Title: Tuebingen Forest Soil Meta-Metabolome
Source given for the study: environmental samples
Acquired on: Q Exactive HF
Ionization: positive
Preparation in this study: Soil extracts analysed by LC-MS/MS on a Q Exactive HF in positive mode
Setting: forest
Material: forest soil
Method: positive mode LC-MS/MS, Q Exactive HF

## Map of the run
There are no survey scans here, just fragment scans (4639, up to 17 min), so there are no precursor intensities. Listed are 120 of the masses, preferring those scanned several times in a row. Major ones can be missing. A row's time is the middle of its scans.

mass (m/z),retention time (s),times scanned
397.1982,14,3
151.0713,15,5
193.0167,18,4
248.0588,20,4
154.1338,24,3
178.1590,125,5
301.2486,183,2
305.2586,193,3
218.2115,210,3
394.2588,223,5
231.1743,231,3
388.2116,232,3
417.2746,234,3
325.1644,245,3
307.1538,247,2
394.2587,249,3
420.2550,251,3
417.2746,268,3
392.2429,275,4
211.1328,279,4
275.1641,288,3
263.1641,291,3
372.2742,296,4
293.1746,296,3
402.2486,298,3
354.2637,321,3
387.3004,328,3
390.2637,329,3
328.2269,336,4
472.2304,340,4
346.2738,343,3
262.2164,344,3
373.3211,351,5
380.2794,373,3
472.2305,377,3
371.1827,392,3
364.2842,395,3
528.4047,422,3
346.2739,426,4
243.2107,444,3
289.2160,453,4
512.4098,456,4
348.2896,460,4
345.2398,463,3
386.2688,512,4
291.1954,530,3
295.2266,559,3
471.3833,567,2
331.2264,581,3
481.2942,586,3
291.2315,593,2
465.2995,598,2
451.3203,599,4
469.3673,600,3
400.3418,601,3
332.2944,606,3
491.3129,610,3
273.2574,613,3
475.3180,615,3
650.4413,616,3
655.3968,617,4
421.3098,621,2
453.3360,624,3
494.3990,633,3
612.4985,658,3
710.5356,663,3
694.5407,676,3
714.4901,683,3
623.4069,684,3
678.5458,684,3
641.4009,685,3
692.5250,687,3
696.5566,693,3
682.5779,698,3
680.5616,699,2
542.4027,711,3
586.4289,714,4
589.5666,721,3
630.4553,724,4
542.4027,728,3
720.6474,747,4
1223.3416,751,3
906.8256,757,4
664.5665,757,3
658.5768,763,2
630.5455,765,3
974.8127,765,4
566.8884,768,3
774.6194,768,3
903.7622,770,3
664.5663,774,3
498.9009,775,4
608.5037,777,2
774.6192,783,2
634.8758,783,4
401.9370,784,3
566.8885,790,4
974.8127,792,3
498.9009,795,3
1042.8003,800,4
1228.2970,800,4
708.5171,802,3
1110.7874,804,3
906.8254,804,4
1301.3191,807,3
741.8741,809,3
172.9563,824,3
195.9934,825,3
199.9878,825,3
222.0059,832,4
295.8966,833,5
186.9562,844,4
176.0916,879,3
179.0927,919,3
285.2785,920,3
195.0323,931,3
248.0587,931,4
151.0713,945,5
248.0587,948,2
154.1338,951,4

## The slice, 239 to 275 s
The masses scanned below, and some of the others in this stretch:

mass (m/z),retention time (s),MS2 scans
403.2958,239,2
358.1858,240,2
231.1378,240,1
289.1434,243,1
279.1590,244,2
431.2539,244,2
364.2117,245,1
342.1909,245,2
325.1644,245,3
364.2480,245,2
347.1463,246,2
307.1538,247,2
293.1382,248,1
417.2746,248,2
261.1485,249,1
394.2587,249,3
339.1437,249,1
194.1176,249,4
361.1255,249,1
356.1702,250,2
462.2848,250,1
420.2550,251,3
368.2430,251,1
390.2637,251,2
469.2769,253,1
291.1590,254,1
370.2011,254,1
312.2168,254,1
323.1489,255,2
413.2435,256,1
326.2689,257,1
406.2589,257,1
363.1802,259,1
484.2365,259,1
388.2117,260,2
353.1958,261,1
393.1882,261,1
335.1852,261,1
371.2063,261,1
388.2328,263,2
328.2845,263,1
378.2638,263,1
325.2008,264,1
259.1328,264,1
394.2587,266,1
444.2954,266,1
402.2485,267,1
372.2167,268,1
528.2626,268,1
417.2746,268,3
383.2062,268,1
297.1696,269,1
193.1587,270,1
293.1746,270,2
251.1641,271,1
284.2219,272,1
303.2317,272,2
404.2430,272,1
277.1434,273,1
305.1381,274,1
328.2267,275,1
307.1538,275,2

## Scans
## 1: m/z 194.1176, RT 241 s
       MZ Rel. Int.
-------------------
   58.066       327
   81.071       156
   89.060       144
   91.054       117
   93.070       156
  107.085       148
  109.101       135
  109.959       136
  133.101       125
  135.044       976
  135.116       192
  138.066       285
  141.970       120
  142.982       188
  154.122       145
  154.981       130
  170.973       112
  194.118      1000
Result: The ion is C11H16NO2+. (p = 0.92).
Assigned peaks: m/z 58.066 C3H8N+; m/z 81.071 C6H9+; m/z 91.054 C7H7+; m/z 93.070 C7H9+; m/z 107.085 C8H11+ (C3H5NO2 lost); m/z 109.101 C8H13+ (C3H3NO2 lost); m/z 135.044 C8H7O2+ (C3H9N lost); m/z 194.118 precursor
Candidates, with the chance of each: (3-carboxyphenyl)methyl-trimethylazanium, C[N+](C)(C)Cc1cccc(C(=O)O)c1 as [M]+ 0.16; 1,3-Benzodioxolylbutanamine, CCC(N)Cc1ccc2c(c1)OCO2 as [M+H]+ 0.08; not listed 0.76

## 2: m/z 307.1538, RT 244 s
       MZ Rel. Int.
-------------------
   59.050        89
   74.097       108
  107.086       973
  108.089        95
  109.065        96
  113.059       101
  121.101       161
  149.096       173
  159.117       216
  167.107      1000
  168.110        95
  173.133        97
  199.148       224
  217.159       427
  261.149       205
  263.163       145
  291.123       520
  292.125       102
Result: The ion is C17H23O5+. (p = 1.00).
Assigned peaks: m/z 59.050 C3H7O+; m/z 107.086 C8H11+; m/z 109.065 C7H9O+; m/z 113.059 C6H9O2+; m/z 149.096 C10H13O+; m/z 167.107 C10H15O2+; m/z 199.148 C15H19+; m/z 217.159 C15H21O+ (C2H2O4 lost); m/z 261.149 C16H21O3+ (CH2O2 lost); m/z 291.123 C16H19O5+ (CH4 lost)

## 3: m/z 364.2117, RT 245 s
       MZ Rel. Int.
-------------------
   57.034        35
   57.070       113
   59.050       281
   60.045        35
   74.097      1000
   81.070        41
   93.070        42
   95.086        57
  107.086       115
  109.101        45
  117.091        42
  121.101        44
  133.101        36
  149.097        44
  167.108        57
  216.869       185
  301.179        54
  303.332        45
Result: The ion is C20H30NO5+. (p = 0.98).
Assigned peaks: m/z 57.070 C4H9+; m/z 59.050 C3H7O+; m/z 81.070 C6H9+; m/z 93.070 C7H9+; m/z 95.086 C7H11+; m/z 107.086 C8H11+; m/z 109.101 C8H13+; m/z 117.091 C6H13O2+; m/z 149.097 C10H13O+; m/z 167.108 C10H15O2+

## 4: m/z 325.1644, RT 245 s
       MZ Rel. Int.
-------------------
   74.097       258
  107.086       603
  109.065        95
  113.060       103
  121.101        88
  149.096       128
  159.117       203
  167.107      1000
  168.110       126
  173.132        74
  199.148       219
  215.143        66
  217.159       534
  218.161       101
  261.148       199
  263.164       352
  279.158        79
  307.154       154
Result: C17H25O6+; most likely C17H24O6 as [M+H]+. No structure assigned. (p = 0.88).
Assigned peaks: m/z 107.086 C8H11+; m/z 109.065 C7H9O+; m/z 113.060 C6H9O2+; m/z 149.096 C10H13O+; m/z 167.107 C10H15O2+; m/z 199.148 C15H19+; m/z 215.143 C15H19O+; m/z 217.159 C15H21O+; m/z 261.148 C16H21O3+ (CH2O2 + H2O lost); m/z 263.164 C16H23O3+ (CH2O3 lost); m/z 307.154 C17H23O5+ (H2O lost)

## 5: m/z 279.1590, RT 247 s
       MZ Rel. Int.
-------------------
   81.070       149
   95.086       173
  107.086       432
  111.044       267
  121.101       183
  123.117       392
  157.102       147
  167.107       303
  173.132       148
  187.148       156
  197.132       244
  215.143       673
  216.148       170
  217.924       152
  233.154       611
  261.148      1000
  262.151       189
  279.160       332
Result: C16H23O4+; most likely C16H22O4 as [M+H]+. No structure assigned. (p = 0.97).
Assigned peaks: m/z 81.070 C6H9+; m/z 95.086 C7H11+; m/z 107.086 C8H11+; m/z 111.044 C6H7O2+; m/z 157.102 C12H13+; m/z 167.107 C10H15O2+; m/z 187.148 C14H19+ (C2H4O4 lost); m/z 197.132 C15H17+; m/z 215.143 C15H19O+ (CH2O2 + H2O lost); m/z 233.154 C15H21O2+ (CH2O2 lost); m/z 261.148 C16H21O3+ (H2O lost); m/z 279.160 precursor

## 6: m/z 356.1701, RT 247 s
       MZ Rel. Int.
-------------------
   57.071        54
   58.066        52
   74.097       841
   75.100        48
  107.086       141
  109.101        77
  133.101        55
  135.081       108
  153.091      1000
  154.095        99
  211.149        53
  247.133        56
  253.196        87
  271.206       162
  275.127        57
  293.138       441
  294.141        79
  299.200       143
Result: The ion is C17H26NO7+. (p = 0.98).
Assigned peaks: m/z 57.071 C4H9+; m/z 107.086 C8H11+; m/z 109.101 C8H13+; m/z 135.081 C9H11O+; m/z 153.091 C9H13O2+; m/z 211.149 C16H19+; m/z 247.133 C15H19O3+; m/z 275.127 C16H19O4+; m/z 293.138 C16H21O5+ (CH5NO2 lost)

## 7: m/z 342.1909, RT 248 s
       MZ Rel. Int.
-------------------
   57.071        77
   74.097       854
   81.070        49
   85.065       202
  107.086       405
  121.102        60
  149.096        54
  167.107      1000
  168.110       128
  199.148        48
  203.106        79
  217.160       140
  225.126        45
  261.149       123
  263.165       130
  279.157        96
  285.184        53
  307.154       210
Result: Elutes with scan 4, and the two masses fit one molecule, C17H24O6, as [M+H]+ there and [M+NH4]+ here. The ion is then C17H28NO6+.
Assigned peaks: m/z 57.071 C4H9+; m/z 81.070 C6H9+; m/z 85.065 C5H9O+; m/z 107.086 C8H11+; m/z 149.096 C10H13O+; m/z 167.107 C10H15O2+; m/z 199.148 C15H19+; m/z 217.160 C15H21O+; m/z 261.149 C16H21O3+; m/z 263.165 C16H23O3+ (CH5NO3 lost); m/z 307.154 C17H23O5+ (H2O + NH3 lost)

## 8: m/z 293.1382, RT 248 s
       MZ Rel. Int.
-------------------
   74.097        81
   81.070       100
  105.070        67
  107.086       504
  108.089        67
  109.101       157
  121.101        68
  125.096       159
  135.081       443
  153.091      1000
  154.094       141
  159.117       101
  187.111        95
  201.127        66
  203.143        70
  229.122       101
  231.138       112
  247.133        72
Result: Tentative composition C16H21O5+. (p = 0.80).
Assigned peaks: m/z 81.070 C6H9+; m/z 105.070 C8H9+; m/z 107.086 C8H11+; m/z 109.101 C8H13+; m/z 125.096 C8H13O+; m/z 135.081 C9H11O+; m/z 153.091 C9H13O2+; m/z 187.111 C13H15O+; m/z 201.127 C14H17O+ (C2H4O4 lost); m/z 203.143 C14H19O+ (C2H2O4 lost); m/z 229.122 C15H17O2+ (CH2O2 + H2O lost); m/z 231.138 C15H19O2+ (CH2O3 lost); m/z 247.133 C15H19O3+ (CH2O2 lost)

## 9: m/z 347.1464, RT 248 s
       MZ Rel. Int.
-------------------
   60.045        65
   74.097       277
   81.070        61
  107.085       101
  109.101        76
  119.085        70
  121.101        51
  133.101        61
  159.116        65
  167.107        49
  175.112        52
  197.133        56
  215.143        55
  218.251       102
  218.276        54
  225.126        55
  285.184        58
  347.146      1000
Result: Elutes with scan 4, and together they fit one molecule, C17H24O6, as [M+H]+ there and [M+Na]+ here. The ion is then C17H24NaO6+.
Assigned peaks: m/z 81.070 C6H9+; m/z 107.085 C8H11+; m/z 109.101 C8H13+; m/z 119.085 C9H11+; m/z 167.107 C10H15O2+; m/z 175.112 C12H15O+; m/z 197.133 C15H17+; m/z 215.143 C15H19O+; m/z 347.146 precursor

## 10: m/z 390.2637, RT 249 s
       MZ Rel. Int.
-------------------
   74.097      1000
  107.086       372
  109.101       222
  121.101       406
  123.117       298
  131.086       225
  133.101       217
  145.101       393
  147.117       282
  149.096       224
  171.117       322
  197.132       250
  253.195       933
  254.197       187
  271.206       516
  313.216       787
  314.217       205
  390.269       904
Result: Low-mass fragments fit 171.117 C13H15+, 109.101 C8H13+, 107.086 C8H11+.

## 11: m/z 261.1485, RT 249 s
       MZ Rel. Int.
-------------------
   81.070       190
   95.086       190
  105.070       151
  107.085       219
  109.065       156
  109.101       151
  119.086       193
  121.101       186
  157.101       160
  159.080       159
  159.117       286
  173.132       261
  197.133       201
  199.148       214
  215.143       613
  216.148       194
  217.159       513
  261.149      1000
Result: Elutes with scan 5, and the two masses fit one molecule, C16H22O4, as [M+H]+ there and [M+H-H2O]+ here. That would make the ion C16H21O3+.
Assigned peaks: m/z 81.070 C6H9+; m/z 95.086 C7H11+; m/z 105.070 C8H9+; m/z 107.085 C8H11+; m/z 109.065 C7H9O+; m/z 109.101 C8H13+; m/z 119.086 C9H11+; m/z 157.101 C12H13+; m/z 197.133 C15H17+ (CH2O2 + H2O lost); m/z 199.148 C15H19+ (CH2O3 lost); m/z 215.143 C15H19O+ (CH2O2 lost); m/z 217.159 C15H21O+ (CO2 lost); m/z 261.149 precursor

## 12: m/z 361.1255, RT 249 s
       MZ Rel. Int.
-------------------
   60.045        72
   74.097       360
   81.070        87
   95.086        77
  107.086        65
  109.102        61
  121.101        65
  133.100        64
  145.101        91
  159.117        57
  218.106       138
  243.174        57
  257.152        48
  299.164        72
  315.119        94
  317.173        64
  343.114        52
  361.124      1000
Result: Tentative composition C17H22NaO7+. This ion alone may not settle the call.

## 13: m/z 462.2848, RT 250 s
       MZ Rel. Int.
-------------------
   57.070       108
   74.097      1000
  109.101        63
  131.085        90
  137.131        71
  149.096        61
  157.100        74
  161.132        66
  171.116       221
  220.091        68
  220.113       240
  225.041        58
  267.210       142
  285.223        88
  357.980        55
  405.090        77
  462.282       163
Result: Tentative composition C26H40NO6+. (p = 0.60).
Assigned peaks: m/z 57.070 C4H9+; m/z 74.097 C4H12N+; m/z 109.101 C8H13+; m/z 149.096 C10H13O+; m/z 171.116 C13H15+; m/z 220.113 C16H14N+; m/z 462.282 precursor

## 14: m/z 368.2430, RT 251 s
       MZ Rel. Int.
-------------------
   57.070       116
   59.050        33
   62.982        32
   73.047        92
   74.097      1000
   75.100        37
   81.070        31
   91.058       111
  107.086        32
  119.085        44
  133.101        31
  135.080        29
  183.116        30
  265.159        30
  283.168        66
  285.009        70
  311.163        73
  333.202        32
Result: Tentative composition C20H34NO5+. (p = 0.85).
Assigned peaks: m/z 57.070 C4H9+; m/z 74.097 C4H12N+; m/z 119.085 C9H11+

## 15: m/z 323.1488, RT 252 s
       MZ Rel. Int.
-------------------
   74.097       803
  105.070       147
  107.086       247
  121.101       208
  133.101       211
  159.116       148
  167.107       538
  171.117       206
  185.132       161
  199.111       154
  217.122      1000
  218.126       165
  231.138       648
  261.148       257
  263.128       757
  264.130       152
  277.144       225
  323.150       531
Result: C17H23O6+; most likely C17H22O6 as [M+H]+. No structure assigned. (p = 0.93).
Assigned peaks: m/z 105.070 C8H9+; m/z 107.086 C8H11+; m/z 167.107 C10H15O2+; m/z 171.117 C13H15+; m/z 185.132 C14H17+; m/z 199.111 C14H15O+; m/z 217.122 C14H17O2+; m/z 231.138 C15H19O2+ (C2H4O4 lost); m/z 261.148 C16H21O3+ (CH2O3 lost); m/z 263.128 C15H19O4+ (C2H4O2 lost); m/z 277.144 C16H21O4+ (CH2O2 lost); m/z 323.150 precursor

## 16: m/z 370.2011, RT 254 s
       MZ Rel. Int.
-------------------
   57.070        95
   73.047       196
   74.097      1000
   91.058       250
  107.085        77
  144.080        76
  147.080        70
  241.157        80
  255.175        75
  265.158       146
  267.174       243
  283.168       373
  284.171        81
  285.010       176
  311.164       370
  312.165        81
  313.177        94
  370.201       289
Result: Tentative composition C22H28NO4+. This ion alone may not settle the call.

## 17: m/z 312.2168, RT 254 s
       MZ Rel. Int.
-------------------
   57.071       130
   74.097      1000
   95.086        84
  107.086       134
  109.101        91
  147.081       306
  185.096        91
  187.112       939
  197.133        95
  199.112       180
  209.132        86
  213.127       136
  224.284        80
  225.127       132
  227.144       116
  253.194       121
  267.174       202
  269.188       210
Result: Tentative composition C17H30NO4+. (p = 0.77).
Assigned peaks: m/z 57.071 C4H9+; m/z 95.086 C7H11+; m/z 107.086 C8H11+; m/z 109.101 C8H13+; m/z 147.081 C10H11O+; m/z 197.133 C15H17+; m/z 199.112 C14H15O+; m/z 209.132 C16H17+; m/z 213.127 C15H17O+; m/z 227.144 C16H19O+

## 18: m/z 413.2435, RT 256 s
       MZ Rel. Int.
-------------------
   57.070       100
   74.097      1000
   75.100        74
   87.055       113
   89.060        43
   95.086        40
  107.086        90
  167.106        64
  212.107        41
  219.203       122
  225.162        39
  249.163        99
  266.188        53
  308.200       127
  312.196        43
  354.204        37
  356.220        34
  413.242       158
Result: Low-mass fragments fit 107.086 C8H11+, 87.055 C3H7N2O+, 74.097 C4H12N+, 57.070 C4H9+.

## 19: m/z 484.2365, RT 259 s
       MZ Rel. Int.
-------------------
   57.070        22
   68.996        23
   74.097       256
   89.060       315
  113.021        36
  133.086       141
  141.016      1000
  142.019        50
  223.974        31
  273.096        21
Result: Low-mass fragments fit 89.060 C4H9O2+. Commonly read as 89.060 (polyethylene glycol unit), though other structures fit.

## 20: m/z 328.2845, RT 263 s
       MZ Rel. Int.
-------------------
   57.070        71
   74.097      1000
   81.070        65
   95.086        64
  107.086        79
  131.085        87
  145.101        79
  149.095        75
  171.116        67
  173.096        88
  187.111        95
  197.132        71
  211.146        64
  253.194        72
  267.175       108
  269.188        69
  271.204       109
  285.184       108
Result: Tentative composition C19H38NO3+. (p = 0.84).
Assigned peaks: m/z 57.070 C4H9+; m/z 74.097 C4H12N+; m/z 81.070 C6H9+; m/z 95.086 C7H11+; m/z 107.086 C8H11+

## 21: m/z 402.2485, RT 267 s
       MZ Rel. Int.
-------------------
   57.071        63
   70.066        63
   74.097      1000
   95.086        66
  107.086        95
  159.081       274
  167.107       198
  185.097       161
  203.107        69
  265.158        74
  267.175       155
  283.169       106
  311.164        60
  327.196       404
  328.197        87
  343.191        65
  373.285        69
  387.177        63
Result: Tentative composition C20H36NO7+. This ion alone may not settle the call. (p = 0.71).
Assigned peaks: m/z 57.071 C4H9+; m/z 95.086 C7H11+; m/z 107.086 C8H11+; m/z 159.081 C11H11O+; m/z 167.107 C10H15O2+; m/z 185.097 C13H13O+; m/z 203.107 C13H15O2+; m/z 267.175 C19H23O+; m/z 283.169 C19H23O2+

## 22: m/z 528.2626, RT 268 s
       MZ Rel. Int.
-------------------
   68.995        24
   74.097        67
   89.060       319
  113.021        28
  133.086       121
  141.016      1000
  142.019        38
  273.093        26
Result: Low-mass fragments fit 89.060 C4H9O2+. Commonly read as 89.060 (polyethylene glycol unit), though other structures fit.

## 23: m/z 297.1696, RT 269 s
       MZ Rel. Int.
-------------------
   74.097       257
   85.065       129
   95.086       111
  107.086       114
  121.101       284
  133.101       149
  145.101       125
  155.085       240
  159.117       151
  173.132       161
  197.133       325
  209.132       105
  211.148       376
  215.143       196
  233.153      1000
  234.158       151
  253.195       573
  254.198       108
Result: C16H25O5+; most likely C16H24O5 as [M+H]+. No structure assigned. (p = 0.92).
Assigned peaks: m/z 85.065 C5H9O+; m/z 95.086 C7H11+; m/z 107.086 C8H11+; m/z 155.085 C12H11+; m/z 197.133 C15H17+; m/z 215.143 C15H19O+; m/z 233.153 C15H21O2+ (CH2O2 + H2O lost)

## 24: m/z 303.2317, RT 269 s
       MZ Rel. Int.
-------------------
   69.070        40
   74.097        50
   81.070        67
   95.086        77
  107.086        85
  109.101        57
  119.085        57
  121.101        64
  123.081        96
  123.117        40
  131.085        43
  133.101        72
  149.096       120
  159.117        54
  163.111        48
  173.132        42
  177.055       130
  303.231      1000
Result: The ion is C20H31O2+. (p = 1.00).
Assigned peaks: m/z 69.070 C5H9+; m/z 81.070 C6H9+; m/z 95.086 C7H11+; m/z 107.086 C8H11+; m/z 109.101 C8H13+; m/z 119.085 C9H11+; m/z 123.081 C8H11O+; m/z 149.096 C10H13O+; m/z 163.111 C11H15O+; m/z 303.231 precursor

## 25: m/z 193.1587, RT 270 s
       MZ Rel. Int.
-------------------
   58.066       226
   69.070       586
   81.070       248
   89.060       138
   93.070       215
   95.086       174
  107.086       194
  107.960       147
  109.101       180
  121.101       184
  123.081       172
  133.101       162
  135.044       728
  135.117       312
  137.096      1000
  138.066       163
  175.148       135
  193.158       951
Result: The ion is C13H21O+. (p = 1.00).
Assigned peaks: m/z 69.070 C5H9+; m/z 81.070 C6H9+; m/z 93.070 C7H9+; m/z 95.086 C7H11+ (C6H10O lost); m/z 107.086 C8H11+ (C5H10O lost); m/z 109.101 C8H13+ (C5H8O lost); m/z 123.081 C8H11O+ (C5H10 lost); m/z 137.096 C9H13O+ (C4H8 lost); m/z 175.148 C13H19+ (H2O lost); m/z 193.158 precursor

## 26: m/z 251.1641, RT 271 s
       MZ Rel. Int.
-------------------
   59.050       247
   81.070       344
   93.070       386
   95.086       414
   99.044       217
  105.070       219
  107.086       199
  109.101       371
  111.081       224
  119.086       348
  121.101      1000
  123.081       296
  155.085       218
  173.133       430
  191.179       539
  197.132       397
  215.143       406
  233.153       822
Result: C15H23O3+; most likely C15H22O3 as [M+H]+. No structure assigned. (p = 0.98).
Assigned peaks: m/z 59.050 C3H7O+; m/z 81.070 C6H9+; m/z 93.070 C7H9+; m/z 95.086 C7H11+; m/z 99.044 C5H7O2+; m/z 105.070 C8H9+; m/z 107.086 C8H11+; m/z 109.101 C8H13+; m/z 111.081 C7H11O+; m/z 119.086 C9H11+; m/z 123.081 C8H11O+; m/z 155.085 C12H11+; m/z 197.132 C15H17+ (3 H2O lost); m/z 215.143 C15H19O+ (2 H2O lost); m/z 233.153 C15H21O2+ (H2O lost)

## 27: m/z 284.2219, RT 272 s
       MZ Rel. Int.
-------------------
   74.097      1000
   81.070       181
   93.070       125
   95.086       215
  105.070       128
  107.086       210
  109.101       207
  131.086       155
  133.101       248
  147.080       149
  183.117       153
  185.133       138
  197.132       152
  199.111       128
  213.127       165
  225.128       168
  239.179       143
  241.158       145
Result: The ion is C16H30NO3+. (p = 0.99).
Assigned peaks: m/z 81.070 C6H9+; m/z 93.070 C7H9+; m/z 95.086 C7H11+; m/z 105.070 C8H9+; m/z 107.086 C8H11+; m/z 109.101 C8H13+; m/z 147.080 C10H11O+; m/z 185.133 C14H17+

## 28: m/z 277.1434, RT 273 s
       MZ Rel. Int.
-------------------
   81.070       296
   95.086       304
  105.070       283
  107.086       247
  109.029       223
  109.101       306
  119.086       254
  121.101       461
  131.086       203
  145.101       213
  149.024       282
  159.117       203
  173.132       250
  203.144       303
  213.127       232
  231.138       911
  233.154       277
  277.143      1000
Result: The ion is C16H21O4+. (p = 0.96).
Assigned peaks: m/z 81.070 C6H9+; m/z 95.086 C7H11+; m/z 105.070 C8H9+; m/z 107.086 C8H11+; m/z 109.029 C6H5O2+; m/z 109.101 C8H13+; m/z 119.086 C9H11+; m/z 149.024 C8H5O3+; m/z 203.144 C14H19O+ (C2H2O3 lost); m/z 213.127 C15H17O+ (CH2O2 + H2O lost); m/z 231.138 C15H19O2+ (CH2O2 lost); m/z 233.154 C15H21O2+ (CO2 lost); m/z 277.143 precursor

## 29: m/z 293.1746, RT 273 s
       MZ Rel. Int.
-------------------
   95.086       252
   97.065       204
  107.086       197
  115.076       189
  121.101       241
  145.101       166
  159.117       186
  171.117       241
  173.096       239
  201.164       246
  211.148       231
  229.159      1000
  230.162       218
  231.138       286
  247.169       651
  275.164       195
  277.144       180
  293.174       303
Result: C17H25O4+; most likely C17H24O4 as [M+H]+. No structure assigned. (p = 0.93).
Assigned peaks: m/z 95.086 C7H11+; m/z 97.065 C6H9O+; m/z 107.086 C8H11+; m/z 115.076 C6H11O2+; m/z 171.117 C13H15+; m/z 173.096 C12H13O+; m/z 201.164 C15H21+ (C2H4O4 lost); m/z 211.148 C16H19+; m/z 229.159 C16H21O+ (CH2O2 + H2O lost); m/z 231.138 C15H19O2+ (C2H6O2 lost); m/z 247.169 C16H23O2+ (CH2O2 lost); m/z 275.164 C17H23O3+ (H2O lost); m/z 277.144 C16H21O4+ (CH4 lost); m/z 293.174 precursor
Candidates for C17H24O4 [M+H]+, with the chance of each: Aquilarabietic acid K, CC1(C(=O)O)CCCC2(C)C3CCC(=O)CC3C(=O)CC12 0.40; CC1(C(=O)O)CCCC2(C)C1CCC13OC1C(=O)CCC23 0.06; CC1(C(=O)O)CCCC2(C)C1CCC1=CC(=O)CCC12O 0.05; not listed 0.49

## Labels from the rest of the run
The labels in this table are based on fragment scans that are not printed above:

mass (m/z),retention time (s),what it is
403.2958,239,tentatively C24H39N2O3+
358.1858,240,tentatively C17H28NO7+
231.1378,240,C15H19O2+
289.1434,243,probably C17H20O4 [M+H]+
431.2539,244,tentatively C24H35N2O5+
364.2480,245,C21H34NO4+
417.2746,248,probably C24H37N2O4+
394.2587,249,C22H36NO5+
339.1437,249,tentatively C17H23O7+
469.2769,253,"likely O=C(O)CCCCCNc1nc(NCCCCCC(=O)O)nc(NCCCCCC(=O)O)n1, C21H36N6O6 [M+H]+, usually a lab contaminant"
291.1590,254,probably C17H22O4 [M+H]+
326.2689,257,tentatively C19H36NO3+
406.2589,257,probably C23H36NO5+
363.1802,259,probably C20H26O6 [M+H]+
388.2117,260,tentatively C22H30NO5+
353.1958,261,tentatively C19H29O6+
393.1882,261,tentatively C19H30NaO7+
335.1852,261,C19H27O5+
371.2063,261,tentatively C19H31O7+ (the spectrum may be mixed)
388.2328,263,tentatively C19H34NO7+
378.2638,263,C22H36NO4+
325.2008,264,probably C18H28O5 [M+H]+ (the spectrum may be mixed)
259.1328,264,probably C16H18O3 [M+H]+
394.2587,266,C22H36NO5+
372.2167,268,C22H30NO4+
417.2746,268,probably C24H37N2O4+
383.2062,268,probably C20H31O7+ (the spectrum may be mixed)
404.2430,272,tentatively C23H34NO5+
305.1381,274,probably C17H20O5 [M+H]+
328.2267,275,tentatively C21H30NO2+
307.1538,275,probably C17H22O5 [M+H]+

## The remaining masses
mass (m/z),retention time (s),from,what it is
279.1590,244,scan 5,probably C16H22O4 [M+H]+
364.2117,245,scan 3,C20H30NO5+
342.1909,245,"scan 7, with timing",probably [M+NH4]+ of the molecule that gives 325.1644 (C17H24O6)
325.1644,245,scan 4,probably C17H24O6 [M+H]+
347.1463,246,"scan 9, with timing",probably [M+Na]+ of the molecule that gives 325.1644 (C17H24O6)
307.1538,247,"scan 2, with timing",probably [M+H-H2O]+ of the molecule that gives 325.1644 (C17H24O6)
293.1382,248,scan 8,tentatively C16H21O5+
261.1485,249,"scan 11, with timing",probably [M+H-H2O]+ of the molecule that gives 279.1590 (C16H22O4)
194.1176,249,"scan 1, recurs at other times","C11H16NO2+ (perhaps background, or a peak's tail)"
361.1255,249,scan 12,tentatively C17H22NaO7+
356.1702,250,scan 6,C17H26NO7+
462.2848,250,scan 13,tentatively C26H40NO6+
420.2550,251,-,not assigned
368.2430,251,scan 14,tentatively C20H34NO5+
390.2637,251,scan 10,not assigned
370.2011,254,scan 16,tentatively C22H28NO4+
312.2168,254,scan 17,tentatively C17H30NO4+
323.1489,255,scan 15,probably C17H22O6 [M+H]+
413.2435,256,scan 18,not assigned
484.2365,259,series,"probably a PEG-type polymer or detergent, in a series with steps of C2H4O"
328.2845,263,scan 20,tentatively C19H38NO3+
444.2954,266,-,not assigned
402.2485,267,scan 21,tentatively C20H36NO7+
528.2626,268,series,"probably a PEG-type polymer or detergent, in a series with steps of C2H4O"
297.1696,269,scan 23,probably C16H24O5 [M+H]+
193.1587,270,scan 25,C13H21O+
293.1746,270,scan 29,probably C17H24O4 [M+H]+
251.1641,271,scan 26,probably C15H22O3 [M+H]+
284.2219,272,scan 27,C16H30NO3+
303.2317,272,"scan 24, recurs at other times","C20H31O2+ (perhaps background, or a peak's tail)"
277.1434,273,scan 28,C16H21O4+

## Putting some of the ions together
- At 244 s, 2 masses probably come from one molecule, C16H22O4: 279.1590 [M+H]+ and 261.1485 [M+H-H2O]+.
- At 245 s, 4 masses probably come from one molecule, C17H24O6: 325.1644 [M+H]+, 347.1463 [M+Na]+, 342.1909 [M+NH4]+ and 307.1538 [M+H-H2O]+.